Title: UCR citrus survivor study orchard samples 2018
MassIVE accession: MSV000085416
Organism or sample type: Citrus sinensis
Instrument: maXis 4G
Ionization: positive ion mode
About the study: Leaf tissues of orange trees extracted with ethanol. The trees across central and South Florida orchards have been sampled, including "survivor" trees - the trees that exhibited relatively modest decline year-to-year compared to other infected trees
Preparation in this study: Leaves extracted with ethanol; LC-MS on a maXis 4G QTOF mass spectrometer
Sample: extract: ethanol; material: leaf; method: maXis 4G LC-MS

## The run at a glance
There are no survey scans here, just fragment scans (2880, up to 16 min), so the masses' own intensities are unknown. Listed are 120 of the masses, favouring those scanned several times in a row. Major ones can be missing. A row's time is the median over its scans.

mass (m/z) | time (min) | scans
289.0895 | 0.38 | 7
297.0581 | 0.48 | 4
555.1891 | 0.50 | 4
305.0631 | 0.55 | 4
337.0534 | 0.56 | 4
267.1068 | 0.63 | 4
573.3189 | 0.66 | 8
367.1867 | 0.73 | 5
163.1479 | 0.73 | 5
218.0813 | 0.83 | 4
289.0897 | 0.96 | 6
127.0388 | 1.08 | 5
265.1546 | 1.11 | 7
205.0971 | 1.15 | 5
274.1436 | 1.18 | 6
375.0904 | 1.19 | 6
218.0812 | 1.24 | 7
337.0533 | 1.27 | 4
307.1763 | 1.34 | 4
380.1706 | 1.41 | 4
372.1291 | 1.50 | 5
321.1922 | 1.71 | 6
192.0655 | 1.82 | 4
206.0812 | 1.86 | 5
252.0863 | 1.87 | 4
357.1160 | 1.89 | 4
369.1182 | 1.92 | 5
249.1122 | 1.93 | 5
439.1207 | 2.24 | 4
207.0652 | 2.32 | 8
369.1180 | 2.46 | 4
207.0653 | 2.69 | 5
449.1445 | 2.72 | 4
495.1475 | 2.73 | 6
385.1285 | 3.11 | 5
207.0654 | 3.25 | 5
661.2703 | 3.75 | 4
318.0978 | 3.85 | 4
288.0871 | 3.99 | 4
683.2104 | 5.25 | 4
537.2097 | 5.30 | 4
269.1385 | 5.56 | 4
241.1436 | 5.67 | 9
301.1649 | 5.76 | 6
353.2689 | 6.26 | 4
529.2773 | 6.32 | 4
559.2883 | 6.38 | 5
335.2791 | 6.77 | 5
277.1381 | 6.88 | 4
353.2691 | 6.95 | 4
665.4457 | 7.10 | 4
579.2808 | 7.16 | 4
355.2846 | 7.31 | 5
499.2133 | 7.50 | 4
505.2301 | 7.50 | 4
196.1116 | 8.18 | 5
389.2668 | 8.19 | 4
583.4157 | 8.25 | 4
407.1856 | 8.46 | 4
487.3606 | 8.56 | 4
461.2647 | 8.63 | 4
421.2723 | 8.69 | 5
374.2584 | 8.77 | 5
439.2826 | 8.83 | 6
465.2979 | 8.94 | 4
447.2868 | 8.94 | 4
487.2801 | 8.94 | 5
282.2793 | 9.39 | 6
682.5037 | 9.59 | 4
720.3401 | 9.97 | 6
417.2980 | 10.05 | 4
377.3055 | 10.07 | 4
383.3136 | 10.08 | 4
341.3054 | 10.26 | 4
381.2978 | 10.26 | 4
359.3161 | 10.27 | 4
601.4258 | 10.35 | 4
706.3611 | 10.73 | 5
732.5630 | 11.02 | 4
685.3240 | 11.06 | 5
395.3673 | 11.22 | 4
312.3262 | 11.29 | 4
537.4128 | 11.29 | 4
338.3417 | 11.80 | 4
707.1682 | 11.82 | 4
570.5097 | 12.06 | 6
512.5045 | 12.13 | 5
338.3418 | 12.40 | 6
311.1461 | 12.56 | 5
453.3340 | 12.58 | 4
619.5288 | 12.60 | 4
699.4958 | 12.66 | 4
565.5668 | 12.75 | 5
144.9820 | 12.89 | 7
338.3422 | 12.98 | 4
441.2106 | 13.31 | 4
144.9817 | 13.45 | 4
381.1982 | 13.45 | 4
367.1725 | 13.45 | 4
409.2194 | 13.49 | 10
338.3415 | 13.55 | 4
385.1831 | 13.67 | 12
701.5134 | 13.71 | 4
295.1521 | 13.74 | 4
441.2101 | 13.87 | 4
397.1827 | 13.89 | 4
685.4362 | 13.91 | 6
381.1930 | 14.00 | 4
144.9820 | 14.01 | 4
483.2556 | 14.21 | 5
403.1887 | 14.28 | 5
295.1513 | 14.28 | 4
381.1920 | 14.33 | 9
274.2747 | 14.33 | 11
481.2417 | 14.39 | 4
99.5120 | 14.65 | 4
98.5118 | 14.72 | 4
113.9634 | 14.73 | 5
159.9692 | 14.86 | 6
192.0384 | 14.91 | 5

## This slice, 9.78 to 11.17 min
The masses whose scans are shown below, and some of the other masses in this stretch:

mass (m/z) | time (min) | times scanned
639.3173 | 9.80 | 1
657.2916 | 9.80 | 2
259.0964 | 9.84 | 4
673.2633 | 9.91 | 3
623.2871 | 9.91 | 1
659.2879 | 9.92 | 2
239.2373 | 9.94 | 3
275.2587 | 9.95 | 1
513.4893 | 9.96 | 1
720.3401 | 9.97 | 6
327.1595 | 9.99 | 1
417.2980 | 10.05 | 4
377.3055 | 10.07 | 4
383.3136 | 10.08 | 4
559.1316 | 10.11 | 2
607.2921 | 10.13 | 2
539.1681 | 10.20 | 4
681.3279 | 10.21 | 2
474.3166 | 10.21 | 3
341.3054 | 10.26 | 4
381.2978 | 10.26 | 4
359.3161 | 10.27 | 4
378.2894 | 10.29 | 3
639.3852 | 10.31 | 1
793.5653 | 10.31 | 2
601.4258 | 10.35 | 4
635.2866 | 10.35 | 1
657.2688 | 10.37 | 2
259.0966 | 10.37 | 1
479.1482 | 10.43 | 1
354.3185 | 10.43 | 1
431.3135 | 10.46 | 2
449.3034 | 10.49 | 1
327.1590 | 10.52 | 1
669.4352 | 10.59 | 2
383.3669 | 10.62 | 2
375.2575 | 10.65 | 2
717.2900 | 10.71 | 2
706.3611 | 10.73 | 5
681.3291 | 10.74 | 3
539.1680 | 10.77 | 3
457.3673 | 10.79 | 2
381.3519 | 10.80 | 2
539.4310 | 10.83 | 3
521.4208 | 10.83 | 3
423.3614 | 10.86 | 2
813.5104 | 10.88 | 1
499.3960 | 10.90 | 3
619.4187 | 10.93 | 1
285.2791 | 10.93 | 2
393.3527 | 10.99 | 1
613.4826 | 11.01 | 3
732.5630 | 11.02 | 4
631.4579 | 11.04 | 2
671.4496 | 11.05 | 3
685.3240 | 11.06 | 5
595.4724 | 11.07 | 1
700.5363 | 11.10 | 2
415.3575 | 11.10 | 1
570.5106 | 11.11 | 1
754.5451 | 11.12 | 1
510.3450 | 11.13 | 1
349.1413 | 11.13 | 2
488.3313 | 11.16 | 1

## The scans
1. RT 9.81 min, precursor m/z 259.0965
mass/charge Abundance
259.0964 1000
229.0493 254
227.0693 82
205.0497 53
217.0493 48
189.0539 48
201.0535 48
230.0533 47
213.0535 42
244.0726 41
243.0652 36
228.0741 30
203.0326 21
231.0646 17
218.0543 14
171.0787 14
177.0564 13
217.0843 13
The ion is C15H15O4+.
Peak formulas, by exact mass: 189.0539 C11H9O3+ (loss of C4H6O) | 205.0497 C11H9O4+ (loss of C4H6) | 217.0493 C12H9O4+ (loss of C3H6) | 227.0693 C14H11O3+ (loss of CH4O) | 229.0493 C13H9O4+ (loss of C2H6) | 231.0646 C13H11O4+ (loss of C2H4) | 243.0652 C14H11O4+ (loss of CH4) | 244.0726 C14H12O4+• | 259.0964 C15H15O4+ precursor

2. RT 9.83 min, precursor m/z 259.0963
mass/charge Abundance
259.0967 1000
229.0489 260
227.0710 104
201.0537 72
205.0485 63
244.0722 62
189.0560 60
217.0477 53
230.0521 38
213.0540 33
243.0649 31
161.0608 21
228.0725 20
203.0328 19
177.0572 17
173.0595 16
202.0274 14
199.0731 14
Likely formula C15H14O4 ([M+H]+, ion C15H15O4+). Class: Coumarins and derivatives.
Peak formulas, by exact mass: 173.0595 C11H9O2+ (loss of C4H6O2) | 201.0537 C12H9O3+ (loss of C3H6O) | 205.0485 C11H9O4+ (loss of C4H6) | 213.0540 C13H9O3+ (loss of C2H6O) | 227.0710 C14H11O3+ (loss of CH4O) | 229.0489 C13H9O4+ (loss of C2H6) | 243.0649 C14H11O4+ (loss of CH4) | 244.0722 C14H12O4+• | 259.0967 C15H15O4+ precursor
Chance of each structure for C15H14O4 [M+H]+: Xanthoxyletin, COc1c2c(cc3oc(=O)ccc13)OC(C)(C)C=C2, p=0.24 | 5-Methoxyseselin, COc1cc2c(c3oc(=O)ccc13)C=CC(C)(C)O2, p=0.07 | other, p=0.69

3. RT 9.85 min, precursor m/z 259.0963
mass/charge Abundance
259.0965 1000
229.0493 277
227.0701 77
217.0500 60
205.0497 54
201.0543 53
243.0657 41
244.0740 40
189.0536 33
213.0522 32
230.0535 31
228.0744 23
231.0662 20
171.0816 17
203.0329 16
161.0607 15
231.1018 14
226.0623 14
Likely formula C15H14O4 ([M+H]+, ion C15H15O4+). Class: Coumarins and derivatives.
Peak formulas, by exact mass: 161.0607 C10H9O2+ (loss of C5H6O2) | 189.0536 C11H9O3+ (loss of C4H6O) | 201.0543 C12H9O3+ (loss of C3H6O) | 203.0329 C11H7O4+ (loss of C4H8) | 205.0497 C11H9O4+ (loss of C4H6) | 217.0500 C12H9O4+ (loss of C3H6) | 227.0701 C14H11O3+ (loss of CH4O) | 229.0493 C13H9O4+ (loss of C2H6) | 231.1018 C14H15O3+ (loss of CO) | 243.0657 C14H11O4+ (loss of CH4) | 244.0740 C14H12O4+• | 259.0965 C15H15O4+ precursor
Chance of each structure for C15H14O4 [M+H]+: Xanthoxyletin, COc1c2c(cc3oc(=O)ccc13)OC(C)(C)C=C2, p=0.24 | 5-Methoxyseselin, COc1cc2c(c3oc(=O)ccc13)C=CC(C)(C)O2, p=0.07 | other, p=0.69

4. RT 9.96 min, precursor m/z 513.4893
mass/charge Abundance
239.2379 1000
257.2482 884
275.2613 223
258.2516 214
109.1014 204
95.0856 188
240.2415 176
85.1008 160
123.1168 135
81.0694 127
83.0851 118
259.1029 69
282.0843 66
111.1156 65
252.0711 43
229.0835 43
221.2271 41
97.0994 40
The ion is C32H65O4+. Class: Fatty Acyls.
Peak formulas, by exact mass: 81.0694 C6H9+ | 83.0851 C6H11+ | 85.1008 C6H13+ | 95.0856 C7H11+ | 109.1014 C8H13+ | 123.1168 C9H15+ | 221.2271 C16H29+ | 239.2379 C16H31O+ | 257.2482 C16H33O2+

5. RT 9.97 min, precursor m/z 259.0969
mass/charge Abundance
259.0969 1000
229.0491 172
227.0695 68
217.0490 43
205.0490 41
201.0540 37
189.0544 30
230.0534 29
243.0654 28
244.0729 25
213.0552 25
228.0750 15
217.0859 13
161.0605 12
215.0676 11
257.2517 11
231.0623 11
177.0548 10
The ion is C15H15O4+. Class: Coumarins and derivatives.
Peak formulas, by exact mass: 161.0605 C10H9O2+ (loss of C5H6O2) | 177.0548 C10H9O3+ (loss of C5H6O) | 189.0544 C11H9O3+ (loss of C4H6O) | 201.0540 C12H9O3+ (loss of C3H6O) | 205.0490 C11H9O4+ (loss of C4H6) | 213.0552 C13H9O3+ (loss of C2H6O) | 217.0490 C12H9O4+ (loss of C3H6) | 217.0859 C13H13O3+ (loss of C2H2O) | 227.0695 C14H11O3+ (loss of CH4O) | 229.0491 C13H9O4+ (loss of C2H6) | 243.0654 C14H11O4+ (loss of CH4) | 244.0729 C14H12O4+• | 259.0969 C15H15O4+ precursor

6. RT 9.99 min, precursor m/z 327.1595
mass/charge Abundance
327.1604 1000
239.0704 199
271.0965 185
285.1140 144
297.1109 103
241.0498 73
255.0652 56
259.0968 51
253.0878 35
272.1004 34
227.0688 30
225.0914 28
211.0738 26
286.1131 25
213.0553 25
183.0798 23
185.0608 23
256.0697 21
Likely formula C20H22O4 ([M+H]+, ion C20H23O4+).
Peak formulas, by exact mass: 183.0798 C13H11O+ | 213.0553 C13H9O3+ | 225.0914 C15H13O2+ | 239.0704 C15H11O3+ (loss of C5H12O) | 241.0498 C14H9O4+ (loss of C6H14) | 255.0652 C15H11O4+ (loss of C5H12) | 259.0968 C15H15O4+ (loss of C5H8) | 271.0965 C16H15O4+ (loss of C4H8) | 297.1109 C18H17O4+ (loss of C2H6) | 327.1604 C20H23O4+ precursor
Chance of each structure for C20H22O4 [M+H]+: Dentatin, C=CC(C)(C)c1c2c(c(OC)c3ccc(=O)oc13)C=CC(C)(C)O2, p=0.29 | C=CC(C)(C)c1c(OC)c2c(c3ccc(=O)oc13)OC(C)(C)C=C2, p=0.17 | other, p=0.54

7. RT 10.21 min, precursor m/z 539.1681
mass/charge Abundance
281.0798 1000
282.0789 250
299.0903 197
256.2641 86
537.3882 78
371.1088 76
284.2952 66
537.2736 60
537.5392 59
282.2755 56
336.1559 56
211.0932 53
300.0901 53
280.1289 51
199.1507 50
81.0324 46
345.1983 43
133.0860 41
The ion is C30H28NaO8+.
Peak formulas, by exact mass: 211.0932 C9H16NaO4+ | 281.0798 C17H13O4+ | 299.0903 C17H15O5+ | 371.1088 C18H20NaO7+

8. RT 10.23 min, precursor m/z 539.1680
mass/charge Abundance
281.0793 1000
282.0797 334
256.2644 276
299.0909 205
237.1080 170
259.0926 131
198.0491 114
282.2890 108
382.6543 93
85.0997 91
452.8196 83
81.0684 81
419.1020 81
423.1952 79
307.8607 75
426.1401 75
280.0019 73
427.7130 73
The ion is C30H28NaO8+.
Peak formulas, by exact mass: 281.0793 C15H14NaO4+ | 299.0909 C17H15O5+

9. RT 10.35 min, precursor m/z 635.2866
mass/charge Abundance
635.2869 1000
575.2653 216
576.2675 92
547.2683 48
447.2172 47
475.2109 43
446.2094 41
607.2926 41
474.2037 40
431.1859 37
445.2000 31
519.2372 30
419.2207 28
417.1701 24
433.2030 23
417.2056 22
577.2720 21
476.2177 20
Likely formula C37H38N4O6 ([M+H]+, ion C37H39N4O6+). Class: Tetrapyrroles and derivatives.
Peak formulas, by exact mass: 419.2207 C27H31O4+ | 433.2030 C28H25N4O+ | 445.2000 C28H29O5+ | 476.2177 C27H30N3O5+ | 519.2372 C32H31N4O3+ | 547.2683 C34H35N4O3+ (loss of C3H4O3) | 575.2653 C35H35N4O4+ (loss of C2H4O2) | 607.2926 C36H39N4O5+ (loss of CO) | 635.2869 C37H39N4O6+ precursor

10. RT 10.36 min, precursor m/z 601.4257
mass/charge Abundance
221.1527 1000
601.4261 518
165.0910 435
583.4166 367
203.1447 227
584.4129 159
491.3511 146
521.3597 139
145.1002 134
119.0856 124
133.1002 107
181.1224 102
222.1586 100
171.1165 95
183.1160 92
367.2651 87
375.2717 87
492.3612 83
The ion is C40H57O4+.
Peak formulas, by exact mass: 119.0856 C9H11+ | 133.1002 C10H13+ | 145.1002 C11H13+ | 165.0910 C10H13O2+ | 171.1165 C13H15+ | 181.1224 C11H17O2+ | 183.1160 C14H15+ | 221.1527 C14H21O2+ | 491.3511 C33H47O3+ | 583.4166 C40H55O3+ (loss of H2O) | 601.4261 C40H57O4+ precursor

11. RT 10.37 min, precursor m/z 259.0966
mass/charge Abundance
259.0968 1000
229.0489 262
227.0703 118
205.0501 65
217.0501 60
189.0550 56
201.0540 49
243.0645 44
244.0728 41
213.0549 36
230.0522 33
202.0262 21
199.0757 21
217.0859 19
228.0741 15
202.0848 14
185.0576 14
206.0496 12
Likely formula C15H14O4 ([M+H]+, ion C15H15O4+). Class: Coumarins and derivatives.
Peak formulas, by exact mass: 189.0550 C11H9O3+ (loss of C4H6O) | 199.0757 C13H11O2+ (loss of C2H4O2) | 201.0540 C12H9O3+ (loss of C3H6O) | 205.0501 C11H9O4+ (loss of C4H6) | 213.0549 C13H9O3+ (loss of C2H6O) | 217.0501 C12H9O4+ (loss of C3H6) | 217.0859 C13H13O3+ (loss of C2H2O) | 227.0703 C14H11O3+ (loss of CH4O) | 229.0489 C13H9O4+ (loss of C2H6) | 243.0645 C14H11O4+ (loss of CH4) | 244.0728 C14H12O4+• | 259.0968 C15H15O4+ precursor
Chance of each structure for C15H14O4 [M+H]+: Xanthoxyletin, COc1c2c(cc3oc(=O)ccc13)OC(C)(C)C=C2, p=0.24 | 5-Methoxyseselin, COc1cc2c(c3oc(=O)ccc13)C=CC(C)(C)O2, p=0.07 | other, p=0.69

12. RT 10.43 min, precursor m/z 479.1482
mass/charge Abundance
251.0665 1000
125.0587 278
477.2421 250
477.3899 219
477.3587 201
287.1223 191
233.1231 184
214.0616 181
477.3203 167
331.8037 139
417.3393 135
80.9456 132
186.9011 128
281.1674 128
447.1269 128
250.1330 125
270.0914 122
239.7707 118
Tentative composition C28H24NaO6+. A better scan would help confirm this. Some main peaks are unassigned, so the spectrum may be mixed.

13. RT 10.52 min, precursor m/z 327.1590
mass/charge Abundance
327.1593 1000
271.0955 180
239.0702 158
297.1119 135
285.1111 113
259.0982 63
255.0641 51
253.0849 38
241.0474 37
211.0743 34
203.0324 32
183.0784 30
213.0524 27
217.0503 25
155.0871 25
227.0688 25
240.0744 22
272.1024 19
Likely formula C20H22O4 ([M+H]+, ion C20H23O4+).
Peak formulas, by exact mass: 217.0503 C12H9O4+ | 239.0702 C15H11O3+ (loss of C5H12O) | 253.0849 C16H13O3+ (loss of C4H10O) | 255.0641 C15H11O4+ (loss of C5H12) | 271.0955 C16H15O4+ (loss of C4H8) | 285.1111 C17H17O4+ (loss of C3H6) | 297.1119 C18H17O4+ (loss of C2H6) | 327.1593 C20H23O4+ precursor
Chance of each structure for C20H22O4 [M+H]+: Dentatin, C=CC(C)(C)c1c2c(c(OC)c3ccc(=O)oc13)C=CC(C)(C)O2, p=0.29 | C=CC(C)(C)c1c(OC)c2c(c3ccc(=O)oc13)OC(C)(C)C=C2, p=0.17 | other, p=0.54

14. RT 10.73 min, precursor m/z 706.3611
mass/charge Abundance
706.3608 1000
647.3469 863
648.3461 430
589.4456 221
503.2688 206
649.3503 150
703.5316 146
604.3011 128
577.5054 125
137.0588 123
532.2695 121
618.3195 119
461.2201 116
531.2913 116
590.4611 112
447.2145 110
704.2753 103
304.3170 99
Formula only (level 4): C39H44FN9O3, [M+H]+.
Peak formulas, by exact mass: 447.2145 C24H27N6O3+ | 604.3011 C35H38N7O3+ | 618.3195 C36H40N7O3+ (loss of C3H5FN2) | 647.3469 C37H43N8O3+ (loss of C2H2FN) | 648.3461 C38H43FN7O2+ (loss of CH2N2O) | 706.3608 C39H45FN9O3+ precursor

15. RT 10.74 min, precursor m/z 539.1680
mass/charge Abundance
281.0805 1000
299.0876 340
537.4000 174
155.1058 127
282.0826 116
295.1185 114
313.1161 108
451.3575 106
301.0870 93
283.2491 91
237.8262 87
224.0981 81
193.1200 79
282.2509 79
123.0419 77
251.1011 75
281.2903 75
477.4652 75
The ion is C30H28NaO8+.
Peak formulas, by exact mass: 123.0419 C5H8NaO2+ | 155.1058 C9H15O2+ | 193.1200 C10H18NaO2+ | 281.0805 C17H13O4+ | 295.1185 C15H19O6+ | 301.0870 C20H13O3+

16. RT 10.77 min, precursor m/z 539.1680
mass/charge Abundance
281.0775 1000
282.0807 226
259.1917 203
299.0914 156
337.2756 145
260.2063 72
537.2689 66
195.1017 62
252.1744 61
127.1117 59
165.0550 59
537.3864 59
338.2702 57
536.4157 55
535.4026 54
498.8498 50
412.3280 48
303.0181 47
The ion is C30H28NaO8+.
Peak formulas, by exact mass: 127.1117 C8H15O+ | 165.0550 C9H9O3+ | 195.1017 C11H15O3+ | 281.0775 C15H14NaO4+ | 299.0914 C17H15O5+

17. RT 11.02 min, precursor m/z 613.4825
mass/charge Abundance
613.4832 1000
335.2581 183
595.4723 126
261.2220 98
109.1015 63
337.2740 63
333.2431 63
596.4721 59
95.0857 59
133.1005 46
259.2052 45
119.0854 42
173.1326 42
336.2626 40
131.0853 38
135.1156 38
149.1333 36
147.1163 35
The ion is C39H65O5+. Class: Glycerolipids.
Peak formulas, by exact mass: 95.0857 C7H11+ | 109.1015 C8H13+ | 119.0854 C9H11+ | 131.0853 C10H11+ | 133.1005 C10H13+ | 147.1163 C11H15+ | 149.1333 C11H17+ | 173.1326 C13H17+ | 259.2052 C18H27O+ | 261.2220 C18H29O+ | 333.2431 C21H33O3+ | 335.2581 C21H35O3+ | 337.2740 C21H37O3+ | 595.4723 C39H63O4+ (loss of H2O) | 613.4832 C39H65O5+ precursor

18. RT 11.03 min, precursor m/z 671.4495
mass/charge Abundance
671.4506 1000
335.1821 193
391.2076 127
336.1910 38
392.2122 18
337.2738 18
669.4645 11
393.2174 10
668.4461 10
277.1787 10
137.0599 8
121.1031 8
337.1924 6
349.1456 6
Tentative composition C38H64NaO8+.
Peak formulas, by exact mass: 137.0599 C8H9O2+ | 277.1787 C17H25O3+ | 335.1821 C17H28NaO5+ | 337.2738 C21H37O3+ | 391.2076 C20H32NaO6+ | 671.4506 C38H64NaO8+ precursor

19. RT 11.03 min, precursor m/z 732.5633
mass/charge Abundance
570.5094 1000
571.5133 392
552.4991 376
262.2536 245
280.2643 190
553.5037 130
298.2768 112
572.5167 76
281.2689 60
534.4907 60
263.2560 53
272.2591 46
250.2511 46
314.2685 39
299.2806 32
Likely formula C40H77NO10 ([M+H]+, ion C40H78NO10+).
Peak formulas, by exact mass: 262.2536 C18H32N+ | 272.2591 C16H34NO2+ | 280.2643 C18H34NO+ | 552.4991 C34H66NO4+ | 570.5094 C34H68NO5+

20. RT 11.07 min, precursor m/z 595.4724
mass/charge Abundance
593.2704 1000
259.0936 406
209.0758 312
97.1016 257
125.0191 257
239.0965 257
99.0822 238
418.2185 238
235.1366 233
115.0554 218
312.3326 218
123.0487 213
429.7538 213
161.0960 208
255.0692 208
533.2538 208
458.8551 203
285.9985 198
Tentative composition C39H63O4+. A better scan would help confirm this. Some main peaks are unassigned, so the spectrum may be mixed.

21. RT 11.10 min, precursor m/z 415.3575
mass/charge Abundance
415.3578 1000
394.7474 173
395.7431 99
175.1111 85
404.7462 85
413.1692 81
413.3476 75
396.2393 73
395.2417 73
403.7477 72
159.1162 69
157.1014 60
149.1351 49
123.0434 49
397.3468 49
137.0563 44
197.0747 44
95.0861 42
Tentative composition C28H47O2+.

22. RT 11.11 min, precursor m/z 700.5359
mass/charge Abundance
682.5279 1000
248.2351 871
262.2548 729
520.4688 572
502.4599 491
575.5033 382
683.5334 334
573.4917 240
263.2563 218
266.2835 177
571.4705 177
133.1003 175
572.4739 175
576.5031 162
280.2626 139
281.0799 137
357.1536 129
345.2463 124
Probably HexCer 33:2;O3, C39H73NO9, as [M+H]+.

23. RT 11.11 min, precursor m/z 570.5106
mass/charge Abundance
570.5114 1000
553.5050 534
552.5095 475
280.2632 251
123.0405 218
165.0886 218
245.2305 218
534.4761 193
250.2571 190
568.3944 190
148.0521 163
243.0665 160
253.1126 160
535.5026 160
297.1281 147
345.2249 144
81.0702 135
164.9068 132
Tentative composition C34H68NO5+. A better scan would help confirm this. Some main peaks are unassigned, so the spectrum may be mixed.

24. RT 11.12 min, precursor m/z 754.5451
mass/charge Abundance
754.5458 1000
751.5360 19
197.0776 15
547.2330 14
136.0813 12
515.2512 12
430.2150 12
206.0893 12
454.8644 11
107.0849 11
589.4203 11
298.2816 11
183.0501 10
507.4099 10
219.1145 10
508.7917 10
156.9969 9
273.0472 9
Tentative composition C40H77NNaO10+. A better scan would help confirm this.

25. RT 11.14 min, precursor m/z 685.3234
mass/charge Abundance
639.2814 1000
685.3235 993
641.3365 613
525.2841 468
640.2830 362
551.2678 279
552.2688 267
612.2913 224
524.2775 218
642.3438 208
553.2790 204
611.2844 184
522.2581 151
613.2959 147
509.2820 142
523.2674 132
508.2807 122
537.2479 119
Tentative composition C37H49O12+. This ion alone may not settle the call.
Peak formulas, by exact mass: 508.2807 C31H40O6+• | 523.2674 C31H39O7+ | 524.2775 C31H40O7+• | 525.2841 C31H41O7+ | 537.2479 C31H37O8+ | 553.2790 C32H41O8+ | 611.2844 C34H43O10+ (loss of C3H6O2) | 612.2913 C34H44O10+• | 639.2814 C35H43O11+ (loss of C2H6O) | 685.3235 C37H49O12+ precursor

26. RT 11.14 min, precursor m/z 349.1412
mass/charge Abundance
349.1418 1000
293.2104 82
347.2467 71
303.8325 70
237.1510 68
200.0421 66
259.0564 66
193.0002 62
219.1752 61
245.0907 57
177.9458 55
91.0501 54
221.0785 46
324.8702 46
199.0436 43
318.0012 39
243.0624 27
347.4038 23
The ion is C20H22NaO4+. This ion alone may not settle the call.

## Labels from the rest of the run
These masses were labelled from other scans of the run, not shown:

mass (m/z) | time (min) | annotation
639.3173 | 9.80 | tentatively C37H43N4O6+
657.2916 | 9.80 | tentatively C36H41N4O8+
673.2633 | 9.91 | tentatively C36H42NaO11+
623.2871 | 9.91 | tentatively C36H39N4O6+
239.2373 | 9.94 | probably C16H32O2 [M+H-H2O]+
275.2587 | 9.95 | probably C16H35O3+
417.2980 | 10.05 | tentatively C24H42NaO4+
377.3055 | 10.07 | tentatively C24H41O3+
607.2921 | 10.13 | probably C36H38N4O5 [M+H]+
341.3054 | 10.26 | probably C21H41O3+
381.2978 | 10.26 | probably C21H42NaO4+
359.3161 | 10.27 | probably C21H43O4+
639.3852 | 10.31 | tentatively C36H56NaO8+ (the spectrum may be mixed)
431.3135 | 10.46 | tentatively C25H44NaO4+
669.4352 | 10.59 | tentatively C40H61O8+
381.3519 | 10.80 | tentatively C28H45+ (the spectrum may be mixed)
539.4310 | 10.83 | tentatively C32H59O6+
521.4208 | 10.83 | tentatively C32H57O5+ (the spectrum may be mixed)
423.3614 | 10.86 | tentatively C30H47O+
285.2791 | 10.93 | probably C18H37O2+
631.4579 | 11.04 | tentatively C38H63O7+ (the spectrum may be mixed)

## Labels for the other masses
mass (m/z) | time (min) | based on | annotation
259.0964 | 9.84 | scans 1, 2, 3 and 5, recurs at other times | probably C15H14O4 [M+H]+ (perhaps background, or a peak's tail)
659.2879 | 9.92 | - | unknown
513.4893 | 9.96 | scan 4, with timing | probably [2M+H]+ of the molecule that gives 239.2373 (C16H32O2)
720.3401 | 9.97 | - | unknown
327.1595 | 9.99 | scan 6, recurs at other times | probably C20H22O4 [M+H]+ (perhaps background, or a peak's tail)
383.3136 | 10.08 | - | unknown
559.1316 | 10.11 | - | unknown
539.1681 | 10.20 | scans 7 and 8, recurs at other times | C30H28NaO8+ (perhaps background, or a peak's tail)
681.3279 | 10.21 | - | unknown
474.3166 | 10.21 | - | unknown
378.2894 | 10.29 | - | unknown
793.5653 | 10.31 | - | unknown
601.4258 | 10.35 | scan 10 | C40H57O4+
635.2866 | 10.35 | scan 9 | probably C37H38N4O6 [M+H]+
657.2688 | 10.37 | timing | probably [M+Na]+ of the molecule that gives 635.2866 (C37H38N4O6)
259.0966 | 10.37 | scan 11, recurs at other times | probably C15H14O4 [M+H]+ (perhaps background, or a peak's tail)
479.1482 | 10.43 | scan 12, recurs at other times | tentatively C28H24NaO6+ (the spectrum may be mixed) (perhaps background, or a peak's tail)
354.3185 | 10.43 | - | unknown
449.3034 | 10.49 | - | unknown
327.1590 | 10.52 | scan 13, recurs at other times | probably C20H22O4 [M+H]+ (perhaps background, or a peak's tail)
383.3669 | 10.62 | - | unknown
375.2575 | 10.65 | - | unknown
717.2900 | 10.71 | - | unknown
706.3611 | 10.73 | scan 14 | probably C39H44FN9O3 [M+H]+
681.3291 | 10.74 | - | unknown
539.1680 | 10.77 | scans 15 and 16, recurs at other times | C30H28NaO8+ (perhaps background, or a peak's tail)
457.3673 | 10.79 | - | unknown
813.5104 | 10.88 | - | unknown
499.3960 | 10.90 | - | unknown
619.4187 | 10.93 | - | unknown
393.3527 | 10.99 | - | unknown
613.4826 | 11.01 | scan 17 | C39H65O5+
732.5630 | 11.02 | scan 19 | probably C40H77NO10 [M+H]+
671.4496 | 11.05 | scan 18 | tentatively C38H64NaO8+
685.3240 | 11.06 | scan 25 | tentatively C37H49O12+
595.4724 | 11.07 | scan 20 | tentatively C39H63O4+ (the spectrum may be mixed)
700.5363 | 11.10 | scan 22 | likely HexCer 33:2;O3, C39H73NO9 [M+H]+
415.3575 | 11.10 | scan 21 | tentatively C28H47O2+
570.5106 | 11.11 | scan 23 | tentatively C34H68NO5+ (the spectrum may be mixed)
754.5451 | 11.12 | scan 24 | tentatively C40H77NNaO10+
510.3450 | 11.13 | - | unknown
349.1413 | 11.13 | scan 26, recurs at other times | probably C20H22NaO4+ (perhaps background, or a peak's tail)
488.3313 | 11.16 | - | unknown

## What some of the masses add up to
- At 9.94 min, 2 masses probably come from one molecule, C16H32O2: 239.2373 [M+H-H2O]+ and 513.4893 [2M+H]+.
- At 10.35 min, 2 masses probably come from one molecule, C37H38N4O6: 635.2866 [M+H]+ and 657.2688 [M+Na]+.